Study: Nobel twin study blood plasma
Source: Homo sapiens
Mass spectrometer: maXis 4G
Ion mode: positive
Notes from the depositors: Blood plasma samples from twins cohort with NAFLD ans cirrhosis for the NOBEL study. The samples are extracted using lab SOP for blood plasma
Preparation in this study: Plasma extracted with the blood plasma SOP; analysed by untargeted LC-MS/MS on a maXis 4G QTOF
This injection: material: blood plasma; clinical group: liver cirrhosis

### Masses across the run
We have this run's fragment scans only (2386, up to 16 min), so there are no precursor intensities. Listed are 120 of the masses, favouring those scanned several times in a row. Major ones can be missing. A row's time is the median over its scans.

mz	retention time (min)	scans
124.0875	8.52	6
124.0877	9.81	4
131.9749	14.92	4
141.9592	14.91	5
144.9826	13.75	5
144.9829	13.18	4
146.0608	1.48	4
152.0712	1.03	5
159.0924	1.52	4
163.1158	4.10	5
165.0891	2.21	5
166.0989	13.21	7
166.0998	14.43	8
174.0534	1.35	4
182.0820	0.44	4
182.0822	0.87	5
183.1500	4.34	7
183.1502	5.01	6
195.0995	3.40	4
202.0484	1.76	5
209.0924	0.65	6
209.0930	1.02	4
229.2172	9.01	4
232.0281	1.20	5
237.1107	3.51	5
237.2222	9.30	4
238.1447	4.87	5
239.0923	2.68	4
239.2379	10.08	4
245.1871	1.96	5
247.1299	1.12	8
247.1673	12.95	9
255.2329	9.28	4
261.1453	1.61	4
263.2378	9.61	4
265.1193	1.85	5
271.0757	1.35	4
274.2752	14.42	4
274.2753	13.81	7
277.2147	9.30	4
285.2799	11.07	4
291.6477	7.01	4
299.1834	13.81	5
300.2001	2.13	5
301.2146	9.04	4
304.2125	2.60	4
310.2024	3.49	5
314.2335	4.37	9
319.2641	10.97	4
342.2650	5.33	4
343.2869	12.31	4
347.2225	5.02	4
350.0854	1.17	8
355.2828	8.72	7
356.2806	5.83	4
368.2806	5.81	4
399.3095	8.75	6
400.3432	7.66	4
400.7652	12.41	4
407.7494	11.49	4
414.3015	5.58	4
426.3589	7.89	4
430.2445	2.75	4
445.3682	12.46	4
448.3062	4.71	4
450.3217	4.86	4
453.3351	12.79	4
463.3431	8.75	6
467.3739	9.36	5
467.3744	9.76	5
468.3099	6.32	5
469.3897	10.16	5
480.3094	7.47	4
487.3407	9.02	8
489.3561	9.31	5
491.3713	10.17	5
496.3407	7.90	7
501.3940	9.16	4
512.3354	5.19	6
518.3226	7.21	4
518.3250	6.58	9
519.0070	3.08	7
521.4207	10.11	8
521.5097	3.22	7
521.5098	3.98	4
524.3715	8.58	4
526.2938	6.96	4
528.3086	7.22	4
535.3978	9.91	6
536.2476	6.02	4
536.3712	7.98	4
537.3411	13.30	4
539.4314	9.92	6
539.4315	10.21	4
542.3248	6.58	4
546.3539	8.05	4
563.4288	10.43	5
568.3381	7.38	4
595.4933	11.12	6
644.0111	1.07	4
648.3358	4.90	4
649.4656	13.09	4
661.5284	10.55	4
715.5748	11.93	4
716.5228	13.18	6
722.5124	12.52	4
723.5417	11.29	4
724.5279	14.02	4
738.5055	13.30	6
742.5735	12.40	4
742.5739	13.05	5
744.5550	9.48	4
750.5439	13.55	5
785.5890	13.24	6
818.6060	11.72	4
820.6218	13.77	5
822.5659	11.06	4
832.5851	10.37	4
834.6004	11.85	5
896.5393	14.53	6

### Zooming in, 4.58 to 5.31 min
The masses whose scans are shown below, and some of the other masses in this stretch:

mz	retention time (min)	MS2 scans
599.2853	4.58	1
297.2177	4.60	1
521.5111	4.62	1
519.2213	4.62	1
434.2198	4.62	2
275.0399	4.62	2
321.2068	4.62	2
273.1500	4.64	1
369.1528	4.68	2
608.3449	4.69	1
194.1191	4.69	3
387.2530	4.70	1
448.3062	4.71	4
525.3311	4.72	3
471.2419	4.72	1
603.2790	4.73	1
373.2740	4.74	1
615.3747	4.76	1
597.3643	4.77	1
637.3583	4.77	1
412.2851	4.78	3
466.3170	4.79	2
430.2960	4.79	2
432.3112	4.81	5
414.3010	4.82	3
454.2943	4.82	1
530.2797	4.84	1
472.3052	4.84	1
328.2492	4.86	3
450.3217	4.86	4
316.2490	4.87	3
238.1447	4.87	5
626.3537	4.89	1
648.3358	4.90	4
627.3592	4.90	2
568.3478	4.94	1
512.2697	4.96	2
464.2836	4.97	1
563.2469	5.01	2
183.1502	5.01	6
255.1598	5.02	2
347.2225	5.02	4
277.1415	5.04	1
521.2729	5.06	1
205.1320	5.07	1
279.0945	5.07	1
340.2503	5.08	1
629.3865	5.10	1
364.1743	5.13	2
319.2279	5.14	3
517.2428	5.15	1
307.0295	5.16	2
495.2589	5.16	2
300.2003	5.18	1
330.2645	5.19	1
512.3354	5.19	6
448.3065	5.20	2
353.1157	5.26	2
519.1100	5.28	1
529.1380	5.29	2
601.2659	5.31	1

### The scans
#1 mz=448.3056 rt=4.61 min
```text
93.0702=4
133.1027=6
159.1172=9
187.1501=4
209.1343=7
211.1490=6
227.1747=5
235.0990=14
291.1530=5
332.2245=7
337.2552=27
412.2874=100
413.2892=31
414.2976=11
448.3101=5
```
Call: [M+H-H2O]+ of C26H43NO6; best candidate, uncertain: glycocholic acid, CC(CCC(=O)NCC(=O)O)C1CCC2C3C(O)CC4CC(O)CCC4(C)C3CC(O)C12C. Confidence 0.50. Class: Steroids and steroid derivatives.
Candidates, with the chance of each:
- glycocholic acid, CC(CCC(=O)NCC(=O)O)C1CCC2C3C(O)CC4CC(O)CCC4(C)C3CC(O)C12C as [M+H-H2O]+, p=50%
- 7-oxo-glycolithocholate, CC(CCC(=O)NCC(=O)O)C1CCC2C3C(=O)CC4CC(O)CCC4(C)C3CCC12C as [M+H]+, p=7%
- not listed, p=43%
Peak formulas, by exact mass:
- 93.0702 C7H9+
- 159.1172 C12H15+
- 209.1343 C16H17+
- 211.1490 C16H19+
- 235.0990 C16H13NO+•
- 332.2245 C20H30NO3+ (loss of C6H12O2)
- 337.2552 C24H33O+
- 412.2874 C26H38NO3+ (loss of 2 H2O)
- 448.3101 precursor

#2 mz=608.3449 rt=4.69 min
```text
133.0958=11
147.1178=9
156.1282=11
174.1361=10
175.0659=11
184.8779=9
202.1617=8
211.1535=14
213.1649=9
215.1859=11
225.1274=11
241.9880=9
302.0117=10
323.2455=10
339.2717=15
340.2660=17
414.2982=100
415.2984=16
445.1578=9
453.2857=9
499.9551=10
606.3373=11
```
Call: Tentative composition C32H50NO10+. Confidence 0.55.
Candidates for C32H51NO11 [M+H-H2O]+, with the chance of each:
- Glycochenodeoxycholic acid 3-glucuronide, CC(CCC(=O)NCC(=O)O)C1CCC2C3C(O)CC4CC(OC5OC(C(=O)O)C(O)C(O)C5O)CCC4(C)C3CCC12C, p=21%
- not listed, p=79%
Peak formulas, by exact mass:
- 147.1178 C11H15+
- 213.1649 C16H21+
- 225.1274 C16H17O+
- 323.2455 C16H35O6+
- 340.2660 C23H34NO+
- 453.2857 C25H41O7+ (loss of C7H9NO3)

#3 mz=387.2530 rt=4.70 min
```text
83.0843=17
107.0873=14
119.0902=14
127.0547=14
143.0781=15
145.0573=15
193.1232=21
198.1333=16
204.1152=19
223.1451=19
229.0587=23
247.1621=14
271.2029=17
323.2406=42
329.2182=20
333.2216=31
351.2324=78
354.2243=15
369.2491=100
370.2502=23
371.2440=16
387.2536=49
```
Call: Likely formula C24H34O4 ([M+H]+, ion C24H35O4+). Some main peaks are unassigned, so the spectrum may be mixed.

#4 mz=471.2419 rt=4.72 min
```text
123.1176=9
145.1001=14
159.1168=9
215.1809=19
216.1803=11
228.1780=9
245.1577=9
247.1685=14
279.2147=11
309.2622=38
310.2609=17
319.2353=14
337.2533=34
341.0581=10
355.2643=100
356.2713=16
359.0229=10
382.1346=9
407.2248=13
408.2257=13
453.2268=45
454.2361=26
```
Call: Ion formula C24H39O7S+; adduct and structure open.

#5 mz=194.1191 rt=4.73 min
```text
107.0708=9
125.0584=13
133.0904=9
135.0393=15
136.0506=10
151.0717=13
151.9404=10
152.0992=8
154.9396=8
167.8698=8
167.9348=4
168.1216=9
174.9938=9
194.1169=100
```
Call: Tentative composition C11H16NO2+. This scan alone may not settle the call.

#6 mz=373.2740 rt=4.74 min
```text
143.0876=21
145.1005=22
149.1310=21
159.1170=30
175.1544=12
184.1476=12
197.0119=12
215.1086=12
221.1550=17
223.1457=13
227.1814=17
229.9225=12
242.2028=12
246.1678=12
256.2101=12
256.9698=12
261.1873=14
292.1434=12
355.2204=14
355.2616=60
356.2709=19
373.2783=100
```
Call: Small ions: 159.1170 C12H15+.

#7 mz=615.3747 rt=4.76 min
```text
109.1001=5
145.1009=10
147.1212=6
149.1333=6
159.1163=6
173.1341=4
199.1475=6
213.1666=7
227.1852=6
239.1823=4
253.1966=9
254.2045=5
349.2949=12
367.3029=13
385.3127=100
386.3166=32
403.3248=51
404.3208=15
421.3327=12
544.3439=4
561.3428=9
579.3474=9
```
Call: Ion formula C32H55O11+; adduct and structure open. This scan alone may not settle the call. Confidence 0.94.
Peak formulas, by exact mass:
- 145.1009 C11H13+
- 149.1333 C11H17+
- 253.1966 C19H25+
- 349.2949 C19H41O5+
- 385.3127 C26H41O2+
- 421.3327 C26H45O4+ (loss of C6H10O7)
- 561.3428 C32H49O8+ (loss of 3 H2O)

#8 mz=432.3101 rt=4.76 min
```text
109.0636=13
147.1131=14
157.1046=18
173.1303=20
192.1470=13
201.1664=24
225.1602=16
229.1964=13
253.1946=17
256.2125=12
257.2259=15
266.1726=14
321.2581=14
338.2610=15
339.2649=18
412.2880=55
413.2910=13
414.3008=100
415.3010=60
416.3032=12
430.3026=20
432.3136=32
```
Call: Tentative composition C26H42NO4+.

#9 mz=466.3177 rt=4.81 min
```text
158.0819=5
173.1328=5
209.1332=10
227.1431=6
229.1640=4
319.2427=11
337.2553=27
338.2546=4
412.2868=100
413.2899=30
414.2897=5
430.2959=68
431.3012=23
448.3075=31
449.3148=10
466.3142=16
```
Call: This mass peaks at the same time as that of scan 1, and together they fit one molecule, C26H43NO6, as [M+H-H2O]+ there and [M+H]+ here. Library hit: glycocholic acid; C26H43NO6; [M+H]+; OC1CCC2(C)C(C1)CC(O)C1C2CC(O)C2(C)C(C(C)CCC(=O)NCC(=O)O)CCC12.
Peak formulas, by exact mass:
- 158.0819 C7H12NO3+ (piece *C(C)CCC(=O)NCC(=O)O)
- 173.1328 C13H17+
- 209.1332 C16H17+
- 227.1431 C16H19O+
- 319.2427 C24H31+
- 337.2553 C24H33O+
- 338.2546 C16H36NO6+ (loss of C10H8)
- 412.2868 C26H38NO3+ (loss of 3 H2O)
- 430.2959 C26H40NO4+ (loss of 2 H2O)
- 448.3075 C26H42NO5+ (loss of H2O)
- 466.3142 precursor

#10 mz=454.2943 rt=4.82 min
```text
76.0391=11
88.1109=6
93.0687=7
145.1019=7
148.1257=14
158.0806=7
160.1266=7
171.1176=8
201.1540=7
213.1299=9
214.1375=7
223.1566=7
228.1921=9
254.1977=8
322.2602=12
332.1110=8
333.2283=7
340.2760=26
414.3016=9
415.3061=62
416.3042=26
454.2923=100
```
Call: Ion formula C26H41NNaO4+; adduct and structure open. Another ion of the same compound would help confirm this.

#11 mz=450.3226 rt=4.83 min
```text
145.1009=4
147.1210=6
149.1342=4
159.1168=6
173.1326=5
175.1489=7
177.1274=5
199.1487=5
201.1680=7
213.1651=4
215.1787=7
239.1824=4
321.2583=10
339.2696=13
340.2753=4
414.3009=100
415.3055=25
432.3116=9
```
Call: [M+H]+ of C26H43NO5. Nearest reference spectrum Glycoursodeoxycholic acid, CC(CCC(=O)NCC(=O)O)C1CCC2C3C(O)CC4CC(O)CCC4(C)C3CCC12C; the fit is partial, so an isomer is as likely. Belongs to Lipids and lipid-like molecules > Steroids and steroid derivatives.
Peak formulas, by exact mass:
- 173.1326 C13H17+
- 175.1489 C13H19+
- 177.1274 C12H17O+
- 199.1487 C15H19+
- 213.1651 C16H21+
- 321.2583 C24H33+
- 339.2696 C24H35O+
- 414.3009 C26H40NO3+ (loss of 2 H2O)
- 432.3116 C26H42NO4+ (loss of H2O)

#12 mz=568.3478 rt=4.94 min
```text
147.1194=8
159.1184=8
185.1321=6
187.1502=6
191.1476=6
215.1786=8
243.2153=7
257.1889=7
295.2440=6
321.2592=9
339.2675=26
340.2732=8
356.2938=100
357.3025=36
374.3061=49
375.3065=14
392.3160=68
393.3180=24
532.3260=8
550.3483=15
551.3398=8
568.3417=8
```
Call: Likely formula C30H49NO9 ([M+H]+, ion C30H50NO9+). Confidence 0.92. Class: Steroids and steroid derivatives.
Candidates for C30H49NO9 [M+H]+, with the chance of each:
- CC(CCC(N)=O)C1CCC2C3CCC4CC(OC5OC(C(=O)O)C(O)C(O)C5O)CCC4(C)C3CC(O)C12C (in silico), p=12%
- not listed, p=88%
Peak formulas, by exact mass:
- 185.1321 C14H17+
- 295.2440 C22H31+
- 339.2675 C24H35O+
- 357.3025 C21H41O4+
- 374.3061 C24H40NO2+ (loss of C6H10O7)
- 392.3160 C24H42NO3+ (loss of C6H8O6)
- 532.3260 C30H46NO7+ (loss of 2 H2O)

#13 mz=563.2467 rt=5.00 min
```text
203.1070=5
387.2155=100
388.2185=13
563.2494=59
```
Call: Likely formula C27H40O11 ([M+Na]+, ion C27H40NaO11+). Confidence 0.90.
Peak formulas, by exact mass:
- 203.1070 C13H15O2+
- 387.2155 C21H32NaO5+ (loss of C6H8O6)
- 563.2494 precursor

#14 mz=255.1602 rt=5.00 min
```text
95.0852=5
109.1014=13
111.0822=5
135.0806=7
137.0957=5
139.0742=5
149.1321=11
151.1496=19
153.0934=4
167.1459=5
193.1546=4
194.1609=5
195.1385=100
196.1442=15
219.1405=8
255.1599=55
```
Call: Likely formula C14H22O4 ([M+H]+, ion C14H23O4+). This scan alone may not settle the call. Confidence 0.75.
Peak formulas, by exact mass:
- 95.0852 C7H11+ (loss of C7H12O4)
- 109.1014 C8H13+ (loss of C6H10O4)
- 135.0806 C9H11O+ (loss of C5H12O3)
- 137.0957 C9H13O+ (loss of C5H10O3)
- 149.1321 C11H17+ (loss of C3H6O4)
- 151.1496 C11H19+ (loss of C3H4O4)
- 195.1385 C12H19O2+ (loss of C2H4O2)
- 255.1599 precursor

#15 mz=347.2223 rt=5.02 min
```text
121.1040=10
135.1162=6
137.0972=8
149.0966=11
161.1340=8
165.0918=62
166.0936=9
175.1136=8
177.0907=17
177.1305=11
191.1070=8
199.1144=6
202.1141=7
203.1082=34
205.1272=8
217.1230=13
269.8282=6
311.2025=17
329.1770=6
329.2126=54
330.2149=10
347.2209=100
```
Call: Likely formula C21H30O4 ([M+H]+, ion C21H31O4+). Confidence 0.89.
Candidates for C21H30O4 [M+H]+, with the chance of each:
- Cc1c(C)c2c(c(C)c1O)C=CC(C)(CCCC(C)CCC(=O)O)O2 (in silico), p=13%
- not listed, p=87%
Peak formulas, by exact mass:
- 137.0972 C9H13O+
- 149.0966 C10H13O+ (loss of C11H18O3)
- 165.0918 C10H13O2+ (loss of C11H18O2)
- 177.0907 C11H13O2+ (loss of C10H18O2)
- 191.1070 C12H15O2+ (loss of C9H16O2)
- 203.1082 C13H15O2+ (loss of C8H16O2)
- 217.1230 C14H17O2+ (loss of C7H14O2)
- 311.2025 C21H27O2+ (loss of 2 H2O)
- 329.2126 C21H29O3+ (loss of H2O)
- 347.2209 precursor

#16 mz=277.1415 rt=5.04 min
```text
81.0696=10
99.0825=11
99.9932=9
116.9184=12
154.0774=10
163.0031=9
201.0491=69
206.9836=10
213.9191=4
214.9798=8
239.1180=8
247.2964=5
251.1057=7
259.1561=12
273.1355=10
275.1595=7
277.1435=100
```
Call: Elutes with scan 14, and the two masses fit one molecule, C14H22O4, as [M+H]+ there and [M+Na]+ here. So this ion is probably C14H22NaO4+.

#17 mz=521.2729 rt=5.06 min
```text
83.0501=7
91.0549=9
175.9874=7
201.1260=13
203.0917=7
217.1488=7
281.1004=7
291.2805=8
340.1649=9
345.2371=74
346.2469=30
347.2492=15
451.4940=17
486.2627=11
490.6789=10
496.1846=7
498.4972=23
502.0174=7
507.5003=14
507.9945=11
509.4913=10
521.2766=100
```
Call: Tentative composition C26H42NaO9+.

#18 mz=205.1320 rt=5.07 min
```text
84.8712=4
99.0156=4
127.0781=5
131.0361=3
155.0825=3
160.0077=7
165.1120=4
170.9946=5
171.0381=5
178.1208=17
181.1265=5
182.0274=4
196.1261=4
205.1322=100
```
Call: Ion formula C10H18N2NaO+; adduct and structure open. Another ion of the same compound would help confirm this.

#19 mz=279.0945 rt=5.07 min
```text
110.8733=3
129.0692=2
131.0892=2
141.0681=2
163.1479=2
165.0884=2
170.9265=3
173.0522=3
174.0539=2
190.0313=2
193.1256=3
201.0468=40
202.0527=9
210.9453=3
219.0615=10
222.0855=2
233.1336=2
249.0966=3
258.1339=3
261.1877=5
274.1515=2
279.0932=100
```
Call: [M+H]+ of C18H15OP; best candidate, uncertain: Triphenylphosphine oxide, O=P(c1ccccc1)(c1ccccc1)c1ccccc1. Confidence 0.56. Class: Benzene and substituted derivatives.
Candidates for C18H15OP [M+H]+, with the chance of each:
- Triphenylphosphine oxide, O=P(c1ccccc1)(c1ccccc1)c1ccccc1, p=56%
- not listed, p=44%
Peak formulas, by exact mass:
- 201.0468 C12H10OP+ (loss of C6H6)
- 279.0932 precursor

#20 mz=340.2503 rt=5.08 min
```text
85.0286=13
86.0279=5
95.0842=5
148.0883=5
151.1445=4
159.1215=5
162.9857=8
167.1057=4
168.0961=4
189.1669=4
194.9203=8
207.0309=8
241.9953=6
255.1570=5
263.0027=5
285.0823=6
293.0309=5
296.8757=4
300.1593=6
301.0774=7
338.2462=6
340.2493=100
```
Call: Ion formula C19H34NO4+; adduct and structure open. This scan alone may not settle the call.

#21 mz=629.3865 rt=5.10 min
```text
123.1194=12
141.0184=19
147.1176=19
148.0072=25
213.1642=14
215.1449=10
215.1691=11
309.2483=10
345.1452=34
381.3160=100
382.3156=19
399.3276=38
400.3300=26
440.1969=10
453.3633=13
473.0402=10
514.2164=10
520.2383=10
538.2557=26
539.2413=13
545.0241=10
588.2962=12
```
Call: Small ions: 147.1176 C11H15+.

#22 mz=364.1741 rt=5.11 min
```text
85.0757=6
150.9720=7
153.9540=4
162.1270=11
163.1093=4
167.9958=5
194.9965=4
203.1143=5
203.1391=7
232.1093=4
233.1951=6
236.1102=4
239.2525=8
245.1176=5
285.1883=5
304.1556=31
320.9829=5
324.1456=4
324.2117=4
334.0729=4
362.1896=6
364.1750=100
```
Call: Small ions: 85.0757 C4H9N2+.

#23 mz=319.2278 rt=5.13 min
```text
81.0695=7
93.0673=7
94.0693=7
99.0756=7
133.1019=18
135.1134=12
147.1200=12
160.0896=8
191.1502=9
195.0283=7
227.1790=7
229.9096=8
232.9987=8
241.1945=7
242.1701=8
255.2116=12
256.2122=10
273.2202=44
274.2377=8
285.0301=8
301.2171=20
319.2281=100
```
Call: Ion formula C20H31O3+; adduct and structure open.

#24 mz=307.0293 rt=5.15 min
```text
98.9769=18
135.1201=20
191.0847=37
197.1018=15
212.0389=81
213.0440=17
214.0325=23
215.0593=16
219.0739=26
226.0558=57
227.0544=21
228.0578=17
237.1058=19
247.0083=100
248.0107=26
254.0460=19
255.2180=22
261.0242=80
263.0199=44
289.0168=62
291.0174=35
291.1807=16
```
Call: Tentative composition C16H13Cl2O2+. Some main peaks are unassigned, so the spectrum may be mixed.

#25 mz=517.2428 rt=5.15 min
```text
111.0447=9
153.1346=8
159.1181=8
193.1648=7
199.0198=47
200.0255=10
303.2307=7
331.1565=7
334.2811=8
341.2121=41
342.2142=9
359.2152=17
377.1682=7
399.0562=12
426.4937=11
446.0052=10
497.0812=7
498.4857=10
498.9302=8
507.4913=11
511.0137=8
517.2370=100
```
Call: Precursor loses C6H8O6 to 341.2121. Small ions: 159.1181 C12H15+, 111.0447 C6H7O2+.

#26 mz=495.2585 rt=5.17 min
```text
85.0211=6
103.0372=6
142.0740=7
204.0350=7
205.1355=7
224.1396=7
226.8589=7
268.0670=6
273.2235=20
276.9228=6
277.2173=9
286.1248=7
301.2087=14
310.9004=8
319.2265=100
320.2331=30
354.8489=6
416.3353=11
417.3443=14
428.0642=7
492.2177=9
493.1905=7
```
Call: Tentative composition C26H39O9+. This scan alone may not settle the call. Confidence 0.74.
Candidates for C26H38O9 [M+H]+, with the chance of each:
- CC12CCC3C(CCC4C(C)(C(=O)OC5OC(C(=O)O)C(O)C(O)C5O)CCCC34C)(CC1=O)C2 (in silico), p=7%
- C=C1CC23CCC4C(C)(C(=O)OC5OC(C(=O)O)C(O)C(O)C5O)CCCC4(C)C2CCC1(O)C3, p=4%
- not listed, p=89%
Peak formulas, by exact mass:
- 273.2235 C19H29O+
- 277.2173 C18H29O2+
- 319.2265 C20H31O3+ (loss of C6H8O6)

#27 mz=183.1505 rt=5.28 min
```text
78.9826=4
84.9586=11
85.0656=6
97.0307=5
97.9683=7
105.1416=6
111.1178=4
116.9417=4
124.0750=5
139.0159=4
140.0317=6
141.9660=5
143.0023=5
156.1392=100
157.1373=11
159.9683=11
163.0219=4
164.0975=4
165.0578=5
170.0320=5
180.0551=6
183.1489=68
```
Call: Likely formula C10H18N2O ([M+H]+, ion C10H19N2O+). This scan alone may not settle the call. Confidence 0.88.
Peak formulas, by exact mass:
- 85.0656 C5H9O+ (loss of C5H10N2)
- 111.1178 C8H15+ (loss of C2H4N2O)
- 156.1392 C9H18NO+ (loss of HCN)
- 183.1489 precursor

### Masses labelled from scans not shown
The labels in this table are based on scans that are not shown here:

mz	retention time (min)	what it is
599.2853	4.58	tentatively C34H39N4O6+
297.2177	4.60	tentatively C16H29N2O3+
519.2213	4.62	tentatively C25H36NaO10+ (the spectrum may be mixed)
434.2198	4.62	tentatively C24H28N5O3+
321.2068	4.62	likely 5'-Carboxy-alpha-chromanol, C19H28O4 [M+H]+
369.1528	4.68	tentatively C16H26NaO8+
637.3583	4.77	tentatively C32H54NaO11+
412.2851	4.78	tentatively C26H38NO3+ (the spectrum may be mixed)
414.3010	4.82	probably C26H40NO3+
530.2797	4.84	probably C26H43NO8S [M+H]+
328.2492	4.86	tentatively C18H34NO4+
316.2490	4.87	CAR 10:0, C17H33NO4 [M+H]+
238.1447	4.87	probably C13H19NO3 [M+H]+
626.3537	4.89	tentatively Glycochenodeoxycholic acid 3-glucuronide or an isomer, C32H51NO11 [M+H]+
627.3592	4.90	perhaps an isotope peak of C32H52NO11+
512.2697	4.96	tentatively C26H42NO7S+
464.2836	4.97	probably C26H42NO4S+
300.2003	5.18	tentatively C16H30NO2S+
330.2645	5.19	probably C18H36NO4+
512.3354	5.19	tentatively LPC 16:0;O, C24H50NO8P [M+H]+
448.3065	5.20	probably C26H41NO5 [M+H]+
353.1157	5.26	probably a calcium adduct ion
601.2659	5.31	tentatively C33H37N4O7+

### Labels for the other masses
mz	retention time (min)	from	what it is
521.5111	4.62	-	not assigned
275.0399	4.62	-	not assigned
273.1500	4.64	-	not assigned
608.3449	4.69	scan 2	tentatively C32H50NO10+
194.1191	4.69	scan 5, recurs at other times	tentatively C11H16NO2+ (perhaps background, or a peak's tail)
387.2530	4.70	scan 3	probably C24H34O4 [M+H]+ (the spectrum may be mixed)
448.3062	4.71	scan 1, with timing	probably [M+H-H2O]+ of the molecule that gives 466.3170 (putatively glycocholic acid)
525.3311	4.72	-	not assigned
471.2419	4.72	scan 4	probably C24H39O7S+
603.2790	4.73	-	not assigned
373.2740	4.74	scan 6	not assigned
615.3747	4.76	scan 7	probably C32H55O11+
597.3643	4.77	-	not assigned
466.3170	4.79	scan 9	putatively glycocholic acid, C26H43NO6 [M+H]+
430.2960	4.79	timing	probably [M+H-2H2O]+ of the molecule that gives 466.3170 (putatively glycocholic acid)
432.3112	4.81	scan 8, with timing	probably [M+H-H2O]+ of the molecule that gives 450.3217 (tentatively Glycoursodeoxycholic acid or an isomer)
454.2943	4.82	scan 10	probably C26H41NNaO4+
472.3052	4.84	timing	probably [M+Na]+ of the molecule that gives 450.3217 (tentatively Glycoursodeoxycholic acid or an isomer)
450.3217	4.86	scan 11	tentatively Glycoursodeoxycholic acid or an isomer, C26H43NO5 [M+H]+
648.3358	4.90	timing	probably [M+Na]+ of the molecule that gives 626.3537 (tentatively Glycochenodeoxycholic acid 3-glucuronide or an isomer)
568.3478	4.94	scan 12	probably C30H49NO9 [M+H]+
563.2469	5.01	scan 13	probably C27H40O11 [M+Na]+
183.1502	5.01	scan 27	probably C10H18N2O [M+H]+
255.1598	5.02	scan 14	probably C14H22O4 [M+H]+
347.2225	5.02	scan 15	probably C21H30O4 [M+H]+
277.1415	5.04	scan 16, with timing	probably [M+Na]+ of the molecule that gives 255.1598 (C14H22O4)
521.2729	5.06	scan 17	tentatively C26H42NaO9+
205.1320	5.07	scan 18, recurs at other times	probably C10H18N2NaO+ (perhaps background, or a peak's tail)
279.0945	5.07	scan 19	tentatively Triphenylphosphine oxide, C18H15OP [M+H]+, usually a lab contaminant
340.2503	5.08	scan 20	probably C19H34NO4+
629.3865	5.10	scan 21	not assigned
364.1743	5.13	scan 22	not assigned
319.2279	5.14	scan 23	probably C20H31O3+
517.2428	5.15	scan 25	not assigned
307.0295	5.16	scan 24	tentatively C16H13Cl2O2+ (the spectrum may be mixed)
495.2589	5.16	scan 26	tentatively C26H39O9+
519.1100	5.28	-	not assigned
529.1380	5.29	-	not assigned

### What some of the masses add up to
- At 4.79 min, 3 masses probably come from one molecule, putatively glycocholic acid (C26H43NO6): 466.3170 [M+H]+, 448.3062 [M+H-H2O]+ and 430.2960 [M+H-2H2O]+.
- At 4.86 min, 3 masses probably come from one molecule, tentatively Glycoursodeoxycholic acid or an isomer (C26H43NO5): 450.3217 [M+H]+, 472.3052 [M+Na]+ and 432.3112 [M+H-H2O]+.
- At 4.89 min, 2 masses probably come from one molecule, tentatively Glycochenodeoxycholic acid 3-glucuronide or an isomer (C32H51NO11): 626.3537 [M+H]+ and 648.3358 [M+Na]+.
- At 5.02 min, 2 masses probably come from one molecule, C14H22O4: 255.1598 [M+H]+ and 277.1415 [M+Na]+.